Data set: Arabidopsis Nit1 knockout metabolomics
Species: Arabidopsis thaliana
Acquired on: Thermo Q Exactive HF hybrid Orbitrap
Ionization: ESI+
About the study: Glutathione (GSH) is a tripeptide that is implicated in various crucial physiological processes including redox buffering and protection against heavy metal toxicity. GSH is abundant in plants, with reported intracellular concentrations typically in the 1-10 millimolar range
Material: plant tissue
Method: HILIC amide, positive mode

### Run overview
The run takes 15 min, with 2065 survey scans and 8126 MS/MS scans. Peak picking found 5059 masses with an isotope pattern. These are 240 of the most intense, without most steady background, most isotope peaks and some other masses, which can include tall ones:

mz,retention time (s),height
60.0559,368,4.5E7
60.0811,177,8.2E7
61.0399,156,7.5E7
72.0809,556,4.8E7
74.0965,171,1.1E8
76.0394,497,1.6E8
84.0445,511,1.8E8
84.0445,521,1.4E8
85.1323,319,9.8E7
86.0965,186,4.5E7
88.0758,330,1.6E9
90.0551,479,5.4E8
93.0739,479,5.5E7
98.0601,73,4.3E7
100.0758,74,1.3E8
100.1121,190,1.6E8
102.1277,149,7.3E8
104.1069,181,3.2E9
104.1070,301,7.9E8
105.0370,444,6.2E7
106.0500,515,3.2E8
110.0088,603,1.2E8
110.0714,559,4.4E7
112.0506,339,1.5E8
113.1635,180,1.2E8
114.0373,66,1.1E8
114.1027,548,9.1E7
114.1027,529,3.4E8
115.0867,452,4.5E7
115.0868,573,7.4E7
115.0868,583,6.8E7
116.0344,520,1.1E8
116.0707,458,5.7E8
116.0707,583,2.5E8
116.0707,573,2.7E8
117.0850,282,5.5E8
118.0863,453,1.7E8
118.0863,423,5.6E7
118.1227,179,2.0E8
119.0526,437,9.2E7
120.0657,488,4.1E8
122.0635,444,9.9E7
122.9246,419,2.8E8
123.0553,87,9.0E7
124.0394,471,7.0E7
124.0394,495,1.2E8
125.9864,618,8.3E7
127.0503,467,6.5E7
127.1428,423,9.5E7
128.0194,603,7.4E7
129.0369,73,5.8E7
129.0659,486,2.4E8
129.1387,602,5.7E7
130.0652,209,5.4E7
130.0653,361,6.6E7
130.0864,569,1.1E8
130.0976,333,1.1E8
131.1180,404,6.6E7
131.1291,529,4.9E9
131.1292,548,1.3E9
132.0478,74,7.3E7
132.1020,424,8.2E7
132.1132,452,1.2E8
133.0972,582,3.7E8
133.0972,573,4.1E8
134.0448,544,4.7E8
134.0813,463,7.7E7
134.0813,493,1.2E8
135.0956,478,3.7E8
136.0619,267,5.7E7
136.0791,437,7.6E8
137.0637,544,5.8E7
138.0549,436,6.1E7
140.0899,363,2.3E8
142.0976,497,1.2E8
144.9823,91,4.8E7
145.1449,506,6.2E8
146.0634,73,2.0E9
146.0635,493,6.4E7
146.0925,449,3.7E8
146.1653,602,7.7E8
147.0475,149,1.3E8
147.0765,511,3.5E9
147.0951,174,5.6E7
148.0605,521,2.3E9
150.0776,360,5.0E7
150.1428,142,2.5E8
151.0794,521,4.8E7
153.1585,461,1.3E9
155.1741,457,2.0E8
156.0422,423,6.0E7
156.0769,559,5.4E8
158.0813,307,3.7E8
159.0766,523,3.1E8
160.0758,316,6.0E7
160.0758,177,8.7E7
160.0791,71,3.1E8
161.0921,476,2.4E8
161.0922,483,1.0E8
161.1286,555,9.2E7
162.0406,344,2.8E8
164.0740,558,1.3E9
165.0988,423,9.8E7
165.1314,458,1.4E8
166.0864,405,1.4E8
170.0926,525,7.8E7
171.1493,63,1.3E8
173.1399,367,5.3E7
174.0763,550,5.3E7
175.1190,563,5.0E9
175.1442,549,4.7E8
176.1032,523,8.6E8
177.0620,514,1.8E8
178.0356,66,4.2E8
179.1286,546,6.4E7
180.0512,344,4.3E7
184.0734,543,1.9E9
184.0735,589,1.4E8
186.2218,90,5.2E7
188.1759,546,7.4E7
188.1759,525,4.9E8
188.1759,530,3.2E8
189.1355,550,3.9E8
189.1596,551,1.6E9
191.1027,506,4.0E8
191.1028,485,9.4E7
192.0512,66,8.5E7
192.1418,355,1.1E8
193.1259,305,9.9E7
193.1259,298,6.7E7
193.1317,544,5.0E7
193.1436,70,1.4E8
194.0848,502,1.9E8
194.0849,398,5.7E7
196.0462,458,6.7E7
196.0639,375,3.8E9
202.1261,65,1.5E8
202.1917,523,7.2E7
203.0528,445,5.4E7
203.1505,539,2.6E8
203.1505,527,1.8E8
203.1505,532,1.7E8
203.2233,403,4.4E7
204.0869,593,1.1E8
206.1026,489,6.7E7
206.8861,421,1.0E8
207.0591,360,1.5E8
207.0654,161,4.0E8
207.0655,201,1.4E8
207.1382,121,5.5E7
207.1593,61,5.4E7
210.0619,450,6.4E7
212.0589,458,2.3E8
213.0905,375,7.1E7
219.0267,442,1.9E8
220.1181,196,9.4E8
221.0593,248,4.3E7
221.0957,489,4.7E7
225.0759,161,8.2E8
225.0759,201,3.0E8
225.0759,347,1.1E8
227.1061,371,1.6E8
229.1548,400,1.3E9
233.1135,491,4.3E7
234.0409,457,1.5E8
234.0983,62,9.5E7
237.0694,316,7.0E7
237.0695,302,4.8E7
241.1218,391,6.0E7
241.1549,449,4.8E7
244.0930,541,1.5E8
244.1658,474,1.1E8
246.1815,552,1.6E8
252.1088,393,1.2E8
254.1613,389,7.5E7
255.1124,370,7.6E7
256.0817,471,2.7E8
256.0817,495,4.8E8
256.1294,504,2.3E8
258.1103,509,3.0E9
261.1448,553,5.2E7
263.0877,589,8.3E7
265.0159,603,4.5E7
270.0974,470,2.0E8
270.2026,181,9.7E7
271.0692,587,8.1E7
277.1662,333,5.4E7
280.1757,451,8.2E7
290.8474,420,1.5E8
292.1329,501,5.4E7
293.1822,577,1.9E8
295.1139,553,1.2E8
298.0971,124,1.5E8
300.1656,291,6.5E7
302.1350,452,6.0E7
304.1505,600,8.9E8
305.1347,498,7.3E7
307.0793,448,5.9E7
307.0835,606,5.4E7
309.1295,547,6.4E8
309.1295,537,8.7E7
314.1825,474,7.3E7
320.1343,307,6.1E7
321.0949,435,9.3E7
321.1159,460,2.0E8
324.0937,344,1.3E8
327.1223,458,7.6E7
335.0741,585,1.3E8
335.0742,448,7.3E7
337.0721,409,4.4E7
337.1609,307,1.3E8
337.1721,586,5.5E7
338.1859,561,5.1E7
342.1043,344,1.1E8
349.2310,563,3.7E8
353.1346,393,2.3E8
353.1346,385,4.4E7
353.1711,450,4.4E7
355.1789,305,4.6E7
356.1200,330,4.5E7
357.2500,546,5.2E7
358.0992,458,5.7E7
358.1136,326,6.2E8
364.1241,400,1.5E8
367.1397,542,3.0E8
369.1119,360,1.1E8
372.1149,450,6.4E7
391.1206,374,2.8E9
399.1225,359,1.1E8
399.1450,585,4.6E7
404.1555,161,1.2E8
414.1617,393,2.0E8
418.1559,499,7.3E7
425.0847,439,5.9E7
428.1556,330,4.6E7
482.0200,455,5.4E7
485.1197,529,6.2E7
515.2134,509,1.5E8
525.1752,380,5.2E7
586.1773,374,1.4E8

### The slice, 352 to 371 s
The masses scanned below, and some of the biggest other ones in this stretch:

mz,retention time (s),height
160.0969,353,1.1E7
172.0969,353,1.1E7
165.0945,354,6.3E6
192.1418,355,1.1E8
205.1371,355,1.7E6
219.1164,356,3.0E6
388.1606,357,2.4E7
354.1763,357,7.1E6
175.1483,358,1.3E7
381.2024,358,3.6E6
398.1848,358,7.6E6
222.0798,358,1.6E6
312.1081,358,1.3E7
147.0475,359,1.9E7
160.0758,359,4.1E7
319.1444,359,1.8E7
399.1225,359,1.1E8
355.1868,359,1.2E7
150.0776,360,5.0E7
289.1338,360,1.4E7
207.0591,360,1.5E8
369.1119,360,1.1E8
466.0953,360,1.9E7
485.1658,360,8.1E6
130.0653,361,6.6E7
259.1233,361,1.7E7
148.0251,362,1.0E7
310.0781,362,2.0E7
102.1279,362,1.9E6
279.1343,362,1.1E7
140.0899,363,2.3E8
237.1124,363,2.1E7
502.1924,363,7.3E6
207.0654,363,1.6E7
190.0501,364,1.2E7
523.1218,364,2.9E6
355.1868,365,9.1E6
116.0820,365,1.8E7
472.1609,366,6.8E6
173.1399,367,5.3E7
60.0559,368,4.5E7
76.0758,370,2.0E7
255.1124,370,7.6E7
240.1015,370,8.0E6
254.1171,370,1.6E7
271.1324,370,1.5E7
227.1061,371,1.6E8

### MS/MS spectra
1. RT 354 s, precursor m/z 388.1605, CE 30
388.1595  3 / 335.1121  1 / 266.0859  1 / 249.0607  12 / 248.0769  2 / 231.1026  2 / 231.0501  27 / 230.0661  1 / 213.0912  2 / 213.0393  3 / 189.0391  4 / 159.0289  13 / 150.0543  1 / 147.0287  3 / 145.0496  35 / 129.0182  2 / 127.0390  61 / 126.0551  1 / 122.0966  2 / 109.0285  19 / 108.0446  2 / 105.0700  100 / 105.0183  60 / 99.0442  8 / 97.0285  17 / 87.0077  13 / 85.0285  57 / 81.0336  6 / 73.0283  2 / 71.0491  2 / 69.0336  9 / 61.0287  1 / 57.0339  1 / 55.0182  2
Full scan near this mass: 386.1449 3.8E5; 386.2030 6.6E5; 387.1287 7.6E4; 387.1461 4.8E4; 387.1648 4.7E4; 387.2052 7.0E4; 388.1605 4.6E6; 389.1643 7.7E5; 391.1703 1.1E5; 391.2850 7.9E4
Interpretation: C17H26NO9+; most likely C17H22O9 as [M+NH4]+. No structure assigned. (p = 0.99).
Candidates for C17H22O9 [M+NH4]+, with the chance of each: O=C(O)CC(=O)OCC1OC(OCCc2ccccc2)C(O)C(O)C1O (in silico) 15% | other 85%
Annotated peaks: 69.0336 C4H5O+ | 81.0336 C5H5O+ | 85.0285 C4H5O2+ | 87.0077 C3H3O3+ | 97.0285 C5H5O2+ | 99.0442 C5H7O2+ | 105.0183 C3H5O4+ | 105.0700 C8H9+ | 109.0285 C6H5O2+ | 127.0390 C6H7O3+ | 145.0496 C6H9O4+ | 159.0289 C6H7O5+ | 231.0501 C9H11O7+ | 249.0607 C9H13O8+ | 388.1595 C17H26NO9+ precursor

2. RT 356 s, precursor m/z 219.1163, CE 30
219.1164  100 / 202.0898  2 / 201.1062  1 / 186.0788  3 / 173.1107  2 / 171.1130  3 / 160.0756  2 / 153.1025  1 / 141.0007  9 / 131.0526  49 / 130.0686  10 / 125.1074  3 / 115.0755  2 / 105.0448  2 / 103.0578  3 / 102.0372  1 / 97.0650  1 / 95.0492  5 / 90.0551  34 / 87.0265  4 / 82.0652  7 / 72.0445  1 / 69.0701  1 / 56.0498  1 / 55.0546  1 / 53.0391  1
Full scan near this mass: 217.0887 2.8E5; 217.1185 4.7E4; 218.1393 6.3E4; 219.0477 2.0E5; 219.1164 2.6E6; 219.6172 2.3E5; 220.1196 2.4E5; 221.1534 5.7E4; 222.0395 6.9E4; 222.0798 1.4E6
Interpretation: C9H19N2O2S+; most likely C9H18N2O2S as [M+H]+. No structure assigned. (p = 0.89). Class: Carboxylic acids and derivatives.
Annotated peaks: 82.0652 C5H8N+ | 87.0265 C4H7S+ | 90.0551 C3H8NO2+ | 95.0492 C6H7O+ | 103.0578 C5H11S+ | 125.1074 C7H13N2+ | 130.0686 C6H12NS+ | 131.0526 C6H11OS+ | 171.1130 C8H15N2O2+ | 173.1107 C8H17N2S+ | 219.1164 C9H19N2O2S+ precursor

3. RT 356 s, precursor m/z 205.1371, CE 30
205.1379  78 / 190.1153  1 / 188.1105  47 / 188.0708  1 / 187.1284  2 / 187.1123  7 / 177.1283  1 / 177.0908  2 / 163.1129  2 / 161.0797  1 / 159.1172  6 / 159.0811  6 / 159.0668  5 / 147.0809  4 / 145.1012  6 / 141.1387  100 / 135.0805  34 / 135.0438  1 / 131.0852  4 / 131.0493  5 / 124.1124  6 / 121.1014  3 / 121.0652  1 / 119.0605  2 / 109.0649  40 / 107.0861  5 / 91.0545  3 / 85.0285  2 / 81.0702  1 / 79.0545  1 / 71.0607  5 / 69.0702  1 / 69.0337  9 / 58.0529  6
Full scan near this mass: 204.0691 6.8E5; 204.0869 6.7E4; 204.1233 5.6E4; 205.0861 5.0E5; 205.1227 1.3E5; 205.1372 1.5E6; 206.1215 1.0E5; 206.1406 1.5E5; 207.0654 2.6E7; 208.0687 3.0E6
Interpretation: Precursor loses NH3 to 188.1105. Ranked ion formulas (unconfirmed): C9H21N2OS+ 0.93. Top candidate: [M+H]+ of C9H20N2OS. If C9H21N2OS+: peaks explained: 188.1105 C9H18NOS+, 141.1387 C8H17N2+, 124.1124 C8H14N+, 109.0649 C7H9O+, 107.0861 C8H11+, 71.0607 C3H7N2+, 69.0337 C4H5O+. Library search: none.

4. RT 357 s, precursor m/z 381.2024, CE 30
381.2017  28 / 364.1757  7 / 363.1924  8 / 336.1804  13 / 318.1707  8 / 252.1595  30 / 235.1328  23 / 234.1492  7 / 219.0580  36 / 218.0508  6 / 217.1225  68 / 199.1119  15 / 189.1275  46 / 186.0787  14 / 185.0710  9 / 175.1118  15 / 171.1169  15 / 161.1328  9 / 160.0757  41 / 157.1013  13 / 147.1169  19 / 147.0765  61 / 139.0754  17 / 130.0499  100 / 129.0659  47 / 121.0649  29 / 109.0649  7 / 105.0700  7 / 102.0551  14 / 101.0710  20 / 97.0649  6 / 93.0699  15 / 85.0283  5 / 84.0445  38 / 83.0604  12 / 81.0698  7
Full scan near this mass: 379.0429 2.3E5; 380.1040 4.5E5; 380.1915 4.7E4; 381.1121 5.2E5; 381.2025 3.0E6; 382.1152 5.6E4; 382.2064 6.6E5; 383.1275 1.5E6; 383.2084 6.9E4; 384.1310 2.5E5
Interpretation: C19H29N2O6+; most likely C19H28N2O6 as [M+H]+. No structure assigned. (p = 0.76).
Annotated peaks: 81.0698 C6H9+ | 83.0604 C4H7N2+ | 84.0445 C4H6NO+ | 85.0283 C4H5O2+ | 93.0699 C7H9+ | 97.0649 C6H9O+ | 101.0710 C4H9N2O+ | 102.0551 C4H8NO2+ | 105.0700 C8H9+ | 109.0649 C7H9O+ | 121.0649 C8H9O+ | 129.0659 C5H9N2O2+ | 130.0499 C5H8NO3+ | 139.0754 C8H11O2+ | 147.0765 C5H11N2O3+ | 147.1169 C11H15+ | 157.1013 C12H13+ | 160.0757 C10H10NO+ | 161.1328 C12H17+ | 171.1169 C13H15+ | 175.1118 C12H15O+ | 185.0710 C11H9N2O+ | 186.0787 C11H10N2O+• | 189.1275 C13H17O+ | 199.1119 C14H15O+ | 217.1225 C14H17O2+ | 234.1492 C14H20NO2+ | 235.1328 C14H19O3+ | 252.1595 C14H22NO3+ | 318.1707 C18H24NO4+ | 336.1804 C18H26NO5+ | 363.1924 C19H27N2O5+ | 364.1757 C19H26NO6+ | 381.2017 C19H29N2O6+ precursor

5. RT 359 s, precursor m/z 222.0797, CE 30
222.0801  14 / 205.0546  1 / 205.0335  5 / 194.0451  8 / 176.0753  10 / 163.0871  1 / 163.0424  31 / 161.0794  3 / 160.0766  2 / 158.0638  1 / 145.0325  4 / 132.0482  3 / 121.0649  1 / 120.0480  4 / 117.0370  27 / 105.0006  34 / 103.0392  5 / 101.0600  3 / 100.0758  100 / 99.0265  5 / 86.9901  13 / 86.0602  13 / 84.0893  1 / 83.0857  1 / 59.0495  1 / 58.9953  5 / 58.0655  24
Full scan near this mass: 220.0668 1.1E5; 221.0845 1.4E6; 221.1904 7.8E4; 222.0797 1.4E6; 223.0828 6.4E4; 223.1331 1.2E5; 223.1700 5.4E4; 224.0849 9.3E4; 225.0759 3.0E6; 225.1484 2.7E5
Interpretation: C8H16NO4S+; most likely C8H15NO4S as [M+H]+. No structure assigned. (p = 0.95).
Annotated peaks: 58.0655 C3H8N+ | 58.9953 C2H3S+ | 86.0602 C4H8NO+ | 86.9901 C3H3OS+ | 99.0265 C5H7S+ | 100.0758 C5H10NO+ | 103.0392 C4H7O3+ | 105.0006 C3H5O2S+ | 117.0370 C5H9OS+ | 145.0325 C6H9O2S+ | 163.0424 C6H11O3S+ | 222.0801 C8H16NO4S+ precursor

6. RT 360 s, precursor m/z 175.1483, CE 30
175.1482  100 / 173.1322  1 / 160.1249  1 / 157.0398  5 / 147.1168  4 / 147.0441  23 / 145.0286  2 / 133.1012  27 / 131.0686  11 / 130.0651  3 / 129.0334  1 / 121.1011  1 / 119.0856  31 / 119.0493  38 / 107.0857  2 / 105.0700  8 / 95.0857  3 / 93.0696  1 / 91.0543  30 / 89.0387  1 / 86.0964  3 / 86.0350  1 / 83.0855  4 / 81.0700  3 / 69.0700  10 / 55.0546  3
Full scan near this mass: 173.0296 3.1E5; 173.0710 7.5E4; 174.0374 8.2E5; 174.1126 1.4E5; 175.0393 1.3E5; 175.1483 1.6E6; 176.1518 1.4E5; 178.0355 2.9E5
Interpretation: Composition C13H19+; not identified further. (p = 0.94).
Candidates for C13H20O [M+H-H2O]+, with the chance of each: beta-ionone, CC(=O)C=CC1=C(C)CCCC1(C)C 33% | 2,5,5-trimethyl-1,3,6,7-tetrahydronaphthalen-2-ol, CC1(O)CC=C2C(=CCCC2(C)C)C1 5% | other 62%
Annotated peaks: 55.0546 C4H7+ | 69.0700 C5H9+ | 81.0700 C6H9+ | 83.0855 C6H11+ | 91.0543 C7H7+ | 95.0857 C7H11+ | 105.0700 C8H9+ | 107.0857 C8H11+ | 119.0856 C9H11+ | 133.1012 C10H13+ | 147.1168 C11H15+ | 175.1482 C13H19+ precursor

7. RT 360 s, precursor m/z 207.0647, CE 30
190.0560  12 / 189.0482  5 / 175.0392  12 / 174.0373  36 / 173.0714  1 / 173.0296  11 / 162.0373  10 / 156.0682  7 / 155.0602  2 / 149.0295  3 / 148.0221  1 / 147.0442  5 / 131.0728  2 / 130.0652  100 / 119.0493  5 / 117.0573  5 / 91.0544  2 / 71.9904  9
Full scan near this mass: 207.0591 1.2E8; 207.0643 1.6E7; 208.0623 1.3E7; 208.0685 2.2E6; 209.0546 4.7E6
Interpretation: Tentative composition C11H11O4+. A better scan would help confirm this. Some main peaks are unassigned, so the spectrum may be mixed. The spectrum may be mixed.

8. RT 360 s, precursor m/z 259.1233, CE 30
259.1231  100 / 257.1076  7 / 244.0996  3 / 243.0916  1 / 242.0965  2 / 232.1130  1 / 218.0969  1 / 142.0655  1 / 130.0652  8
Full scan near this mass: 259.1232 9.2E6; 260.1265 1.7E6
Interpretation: Composition C18H15N2+; not identified further. (p = 1.00).
Annotated peaks: 130.0652 C9H8N+ | 142.0655 C10H8N+ | 218.0969 C16H12N+ | 232.1130 C17H14N+ | 242.0965 C18H12N+ | 243.0916 C17H11N2+ | 244.0996 C17H12N2+• | 259.1231 C18H15N2+ precursor

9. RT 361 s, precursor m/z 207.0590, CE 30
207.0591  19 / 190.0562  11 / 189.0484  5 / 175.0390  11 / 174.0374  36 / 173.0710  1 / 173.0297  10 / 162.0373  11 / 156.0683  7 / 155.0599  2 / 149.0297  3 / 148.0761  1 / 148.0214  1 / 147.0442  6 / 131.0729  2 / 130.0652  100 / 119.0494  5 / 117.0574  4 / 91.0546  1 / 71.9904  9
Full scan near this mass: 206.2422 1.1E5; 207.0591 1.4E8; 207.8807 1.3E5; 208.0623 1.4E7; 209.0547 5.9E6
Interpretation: Composition C10H11N2OS+; not identified further. (p = 1.00).
Annotated peaks: 71.9904 C2H2NS+ | 119.0494 C8H7O+ | 130.0652 C9H8N+ | 162.0373 C9H8NS+ | 189.0484 C10H9N2S+ | 190.0562 C10H10N2S+• | 207.0591 C10H11N2OS+ precursor

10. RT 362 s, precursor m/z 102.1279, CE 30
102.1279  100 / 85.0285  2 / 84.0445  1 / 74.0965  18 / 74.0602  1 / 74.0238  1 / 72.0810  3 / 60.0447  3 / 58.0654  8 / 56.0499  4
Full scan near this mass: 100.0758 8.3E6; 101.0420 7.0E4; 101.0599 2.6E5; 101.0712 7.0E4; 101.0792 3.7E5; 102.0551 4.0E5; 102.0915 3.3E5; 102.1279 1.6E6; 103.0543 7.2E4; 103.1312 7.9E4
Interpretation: [M+H]+ of C6H15N; best candidate, uncertain: Triethylamine, CCN(CC)CC. (p = 0.52).
Candidates for C6H15N [M+H]+, with the chance of each: Triethylamine, CCN(CC)CC 52% | other 48%
Annotated peaks: 58.0654 C3H8N+ | 72.0810 C4H10N+ | 74.0965 C4H12N+ | 102.1279 C6H16N+ precursor

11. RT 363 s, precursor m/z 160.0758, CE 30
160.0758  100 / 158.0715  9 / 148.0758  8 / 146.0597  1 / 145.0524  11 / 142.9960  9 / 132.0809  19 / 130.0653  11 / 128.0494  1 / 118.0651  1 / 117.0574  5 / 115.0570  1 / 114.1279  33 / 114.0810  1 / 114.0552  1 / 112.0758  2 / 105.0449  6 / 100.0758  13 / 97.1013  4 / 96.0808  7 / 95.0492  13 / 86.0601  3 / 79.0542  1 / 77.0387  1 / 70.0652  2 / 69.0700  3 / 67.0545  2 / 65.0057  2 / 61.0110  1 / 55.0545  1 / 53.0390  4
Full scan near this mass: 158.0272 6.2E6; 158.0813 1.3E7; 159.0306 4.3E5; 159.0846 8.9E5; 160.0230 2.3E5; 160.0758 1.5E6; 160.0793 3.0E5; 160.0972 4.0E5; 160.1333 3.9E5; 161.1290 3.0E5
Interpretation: Tentative composition C10H10NO+.

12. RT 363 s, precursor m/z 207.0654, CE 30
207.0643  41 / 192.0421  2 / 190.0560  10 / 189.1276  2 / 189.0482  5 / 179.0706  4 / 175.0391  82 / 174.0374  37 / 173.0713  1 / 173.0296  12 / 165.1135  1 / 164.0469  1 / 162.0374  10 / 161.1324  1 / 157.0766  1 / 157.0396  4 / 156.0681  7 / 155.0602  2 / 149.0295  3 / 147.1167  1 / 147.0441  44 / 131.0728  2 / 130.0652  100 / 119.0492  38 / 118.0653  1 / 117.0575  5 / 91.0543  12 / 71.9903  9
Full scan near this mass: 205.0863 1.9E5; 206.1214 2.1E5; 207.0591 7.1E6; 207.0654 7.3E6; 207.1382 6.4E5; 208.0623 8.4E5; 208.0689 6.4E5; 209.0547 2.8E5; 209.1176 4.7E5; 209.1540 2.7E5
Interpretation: Composition C11H11O4+; not identified further. (p = 0.97) Class: Cinnamic acids and derivatives. Possibly formed in the source. The spectrum may be mixed.
Annotated peaks: 91.0543 C7H7+ | 119.0492 C8H7O+ | 147.0441 C9H7O2+ | 175.0391 C10H7O3+ | 179.0706 C10H11O3+ | 207.0643 C11H11O4+ precursor

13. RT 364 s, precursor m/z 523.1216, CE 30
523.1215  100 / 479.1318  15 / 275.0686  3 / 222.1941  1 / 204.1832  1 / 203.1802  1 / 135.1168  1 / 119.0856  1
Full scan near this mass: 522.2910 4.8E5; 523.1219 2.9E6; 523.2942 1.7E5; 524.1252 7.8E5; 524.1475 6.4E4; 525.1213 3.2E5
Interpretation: C22H28KO12+; most likely C22H28O12 as [M+K]+. No structure assigned. Another ion of the same compound would help confirm this. (p = 0.91).
Annotated peaks: 119.0856 C9H11+ | 135.1168 C10H15+ | 203.1802 C15H23+ | 275.0686 C13H16KO4+ | 479.1318 C21H28KO10+ | 523.1215 C22H28KO12+ precursor

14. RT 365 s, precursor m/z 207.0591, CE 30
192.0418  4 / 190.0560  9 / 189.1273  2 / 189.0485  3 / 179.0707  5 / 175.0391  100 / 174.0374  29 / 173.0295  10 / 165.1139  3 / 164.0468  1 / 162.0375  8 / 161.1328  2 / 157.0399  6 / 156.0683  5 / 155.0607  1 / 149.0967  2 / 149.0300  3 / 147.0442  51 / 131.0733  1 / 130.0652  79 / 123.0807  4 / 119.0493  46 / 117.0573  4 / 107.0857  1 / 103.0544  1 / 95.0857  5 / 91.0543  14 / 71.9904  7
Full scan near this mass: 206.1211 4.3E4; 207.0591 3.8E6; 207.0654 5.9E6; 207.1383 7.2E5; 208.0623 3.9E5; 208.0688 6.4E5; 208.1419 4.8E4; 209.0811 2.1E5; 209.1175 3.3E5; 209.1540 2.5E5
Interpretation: Composition C10H11N2OS+; not identified further. A better scan would help confirm this. The spectrum may be mixed.

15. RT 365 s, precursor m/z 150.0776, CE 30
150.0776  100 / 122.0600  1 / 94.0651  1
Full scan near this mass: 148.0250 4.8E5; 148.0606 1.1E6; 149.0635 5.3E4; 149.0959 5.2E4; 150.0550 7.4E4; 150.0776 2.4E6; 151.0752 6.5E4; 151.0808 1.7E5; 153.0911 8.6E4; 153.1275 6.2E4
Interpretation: C6H8N5+; most likely C6H7N5 as [M+H]+. No structure assigned.

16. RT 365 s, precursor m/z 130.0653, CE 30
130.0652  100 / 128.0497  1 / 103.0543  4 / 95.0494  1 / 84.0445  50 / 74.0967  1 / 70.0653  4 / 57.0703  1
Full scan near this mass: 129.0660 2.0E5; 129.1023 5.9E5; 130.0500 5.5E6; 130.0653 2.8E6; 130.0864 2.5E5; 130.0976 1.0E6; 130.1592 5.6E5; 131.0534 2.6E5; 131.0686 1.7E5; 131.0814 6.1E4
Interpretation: Comes out with scan 9, which has this ion among its fragments, so it may be a piece broken off in the ion source. Going by this scan only: Composition C9H8N+; not identified further. A better scan would help confirm this. The spectrum may be mixed.

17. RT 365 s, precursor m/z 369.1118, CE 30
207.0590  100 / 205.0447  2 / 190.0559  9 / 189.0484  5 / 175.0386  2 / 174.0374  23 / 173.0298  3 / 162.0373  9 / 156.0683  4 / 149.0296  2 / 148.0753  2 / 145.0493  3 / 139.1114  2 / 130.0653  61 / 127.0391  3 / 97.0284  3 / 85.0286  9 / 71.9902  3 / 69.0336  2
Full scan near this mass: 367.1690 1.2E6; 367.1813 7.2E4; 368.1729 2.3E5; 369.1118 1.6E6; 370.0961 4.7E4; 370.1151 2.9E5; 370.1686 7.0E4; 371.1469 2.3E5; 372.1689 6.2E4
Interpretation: [M+H]+ of C16H20N2O6S, probably 3-Indolylmethyldesulfoglucosinolate, OCC1OC(SC(Cc2c[nH]c3ccccc23)=NO)C(O)C(O)C1O. (p = 0.78).
Candidates for C16H20N2O6S [M+H]+, with the chance of each: 3-Indolylmethyldesulfoglucosinolate, OCC1OC(SC(Cc2c[nH]c3ccccc23)=NO)C(O)C(O)C1O 78% | other 22%
Annotated peaks: 85.0286 C4H5O2+ | 130.0653 C9H8N+ indolylmethyl (quinolinium) | 162.0373 C9H8NS+ | 174.0374 C10H8NS+ | 189.0484 C10H9N2S+ | 207.0590 C10H11N2OS+

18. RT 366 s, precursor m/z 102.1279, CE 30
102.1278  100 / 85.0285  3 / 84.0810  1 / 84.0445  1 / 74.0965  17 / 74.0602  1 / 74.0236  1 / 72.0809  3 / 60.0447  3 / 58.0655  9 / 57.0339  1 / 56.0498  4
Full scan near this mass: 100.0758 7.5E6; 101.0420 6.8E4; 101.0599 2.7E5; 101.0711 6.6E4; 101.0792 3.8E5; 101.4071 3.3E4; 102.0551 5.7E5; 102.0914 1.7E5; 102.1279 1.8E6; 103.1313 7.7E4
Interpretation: [M+H]+ of C6H15N; best candidate, uncertain: Triethylamine, CCN(CC)CC. (p = 0.52).
Candidates for C6H15N [M+H]+, with the chance of each: Triethylamine, CCN(CC)CC 52% | other 48%
Annotated peaks: 58.0655 C3H8N+ | 72.0809 C4H10N+ | 74.0965 C4H12N+ | 102.1278 C6H16N+ precursor

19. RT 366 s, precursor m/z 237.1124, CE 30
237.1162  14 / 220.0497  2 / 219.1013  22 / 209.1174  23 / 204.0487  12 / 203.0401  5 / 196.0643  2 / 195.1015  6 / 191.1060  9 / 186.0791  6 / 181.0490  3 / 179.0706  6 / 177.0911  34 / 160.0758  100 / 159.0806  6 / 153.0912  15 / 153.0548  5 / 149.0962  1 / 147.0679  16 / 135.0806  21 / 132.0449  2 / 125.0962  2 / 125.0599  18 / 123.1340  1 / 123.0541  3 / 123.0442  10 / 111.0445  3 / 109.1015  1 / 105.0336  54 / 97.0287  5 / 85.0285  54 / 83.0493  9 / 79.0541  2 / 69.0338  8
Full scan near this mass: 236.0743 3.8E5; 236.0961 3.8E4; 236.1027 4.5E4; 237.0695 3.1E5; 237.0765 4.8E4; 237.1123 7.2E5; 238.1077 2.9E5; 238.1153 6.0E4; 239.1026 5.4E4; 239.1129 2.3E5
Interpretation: C13H17O4+; most likely C13H16O4 as [M+H]+. No structure assigned. (p = 0.89).
Annotated peaks: 69.0338 C4H5O+ | 83.0493 C5H7O+ | 85.0285 C4H5O2+ | 97.0287 C5H5O2+ | 105.0336 C7H5O+ | 123.0442 C7H7O2+ | 125.0599 C7H9O2+ | 135.0806 C9H11O+ | 153.0548 C8H9O3+ | 153.0912 C9H13O2+ | 159.0806 C11H11O+ | 177.0911 C11H13O2+ | 179.0706 C10H11O3+ | 191.1060 C12H15O2+ | 195.1015 C11H15O3+ | 209.1174 C12H17O3+ | 219.1013 C13H15O3+

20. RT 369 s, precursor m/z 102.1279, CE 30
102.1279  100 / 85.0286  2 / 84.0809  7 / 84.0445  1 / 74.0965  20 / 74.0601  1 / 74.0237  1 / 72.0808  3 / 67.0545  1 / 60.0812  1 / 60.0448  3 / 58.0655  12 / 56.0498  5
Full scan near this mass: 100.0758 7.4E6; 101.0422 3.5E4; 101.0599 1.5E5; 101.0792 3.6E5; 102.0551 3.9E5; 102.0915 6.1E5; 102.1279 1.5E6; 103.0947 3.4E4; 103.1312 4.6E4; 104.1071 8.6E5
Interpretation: [M+H]+ of C6H15N; best candidate, uncertain: Triethylamine, CCN(CC)CC. (p = 0.52).
Candidates for C6H15N [M+H]+, with the chance of each: Triethylamine, CCN(CC)CC 52% | other 48%
Annotated peaks: 58.0655 C3H8N+ | 72.0808 C4H10N+ | 74.0965 C4H12N+ | 102.1279 C6H16N+ precursor

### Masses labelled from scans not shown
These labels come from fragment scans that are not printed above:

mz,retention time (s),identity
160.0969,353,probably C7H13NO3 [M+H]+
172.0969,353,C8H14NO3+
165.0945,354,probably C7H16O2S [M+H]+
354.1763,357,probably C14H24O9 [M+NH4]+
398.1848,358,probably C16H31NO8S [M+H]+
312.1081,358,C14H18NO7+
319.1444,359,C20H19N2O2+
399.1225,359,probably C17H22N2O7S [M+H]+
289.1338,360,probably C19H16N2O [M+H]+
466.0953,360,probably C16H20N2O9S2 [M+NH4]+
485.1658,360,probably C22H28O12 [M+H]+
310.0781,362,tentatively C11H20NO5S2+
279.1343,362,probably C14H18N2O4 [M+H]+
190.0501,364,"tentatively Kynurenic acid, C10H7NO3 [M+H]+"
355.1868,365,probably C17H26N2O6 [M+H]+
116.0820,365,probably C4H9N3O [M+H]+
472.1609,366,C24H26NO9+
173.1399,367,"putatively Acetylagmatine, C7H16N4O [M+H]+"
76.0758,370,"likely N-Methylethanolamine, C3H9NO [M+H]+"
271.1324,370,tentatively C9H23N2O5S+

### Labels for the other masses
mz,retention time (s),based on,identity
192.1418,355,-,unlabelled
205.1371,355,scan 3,unlabelled
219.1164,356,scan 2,probably C9H18N2O2S [M+H]+
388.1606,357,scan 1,probably C17H22O9 [M+NH4]+
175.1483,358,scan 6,C13H19+
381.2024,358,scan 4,probably C19H28N2O6 [M+H]+
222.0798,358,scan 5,probably C8H15NO4S [M+H]+
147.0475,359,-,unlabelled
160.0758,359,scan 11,tentatively C10H10NO+
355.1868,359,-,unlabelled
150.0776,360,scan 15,probably C6H7N5 [M+H]+
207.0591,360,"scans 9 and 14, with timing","C10H11N2OS+, probably an in-source fragment of the molecule that gives 369.1119 (likely 3-Indolylmethyldesulfoglucosinolate)"
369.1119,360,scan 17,"likely 3-Indolylmethyldesulfoglucosinolate, C16H20N2O6S [M+H]+"
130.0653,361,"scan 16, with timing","C9H8N+, probably an in-source fragment of the molecule that gives 369.1119 (likely 3-Indolylmethyldesulfoglucosinolate)"
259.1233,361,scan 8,C18H15N2+
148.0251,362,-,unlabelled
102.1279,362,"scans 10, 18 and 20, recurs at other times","tentatively Triethylamine, C6H15N [M+H]+, usually a lab contaminant (perhaps background, or a peak's tail)"
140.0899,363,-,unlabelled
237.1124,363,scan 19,probably C13H16O4 [M+H]+
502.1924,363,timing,probably [M+NH4]+ of the molecule that gives 523.1218 (C22H28O12)
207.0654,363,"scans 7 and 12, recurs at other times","tentatively C11H11O4+ (the spectrum may be mixed) (perhaps background, or a peak's tail)"
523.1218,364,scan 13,probably C22H28O12 [M+K]+
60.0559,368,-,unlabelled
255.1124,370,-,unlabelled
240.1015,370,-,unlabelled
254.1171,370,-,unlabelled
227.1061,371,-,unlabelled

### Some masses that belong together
- At 360 s, 3 masses probably come from one molecule, likely 3-Indolylmethyldesulfoglucosinolate (C16H20N2O6S): 369.1119 [M+H]+, 130.0653 fragment and 207.0591 fragment.
- At 364 s, 2 masses probably come from one molecule, C22H28O12: 523.1218 [M+K]+ and 502.1924 [M+NH4]+.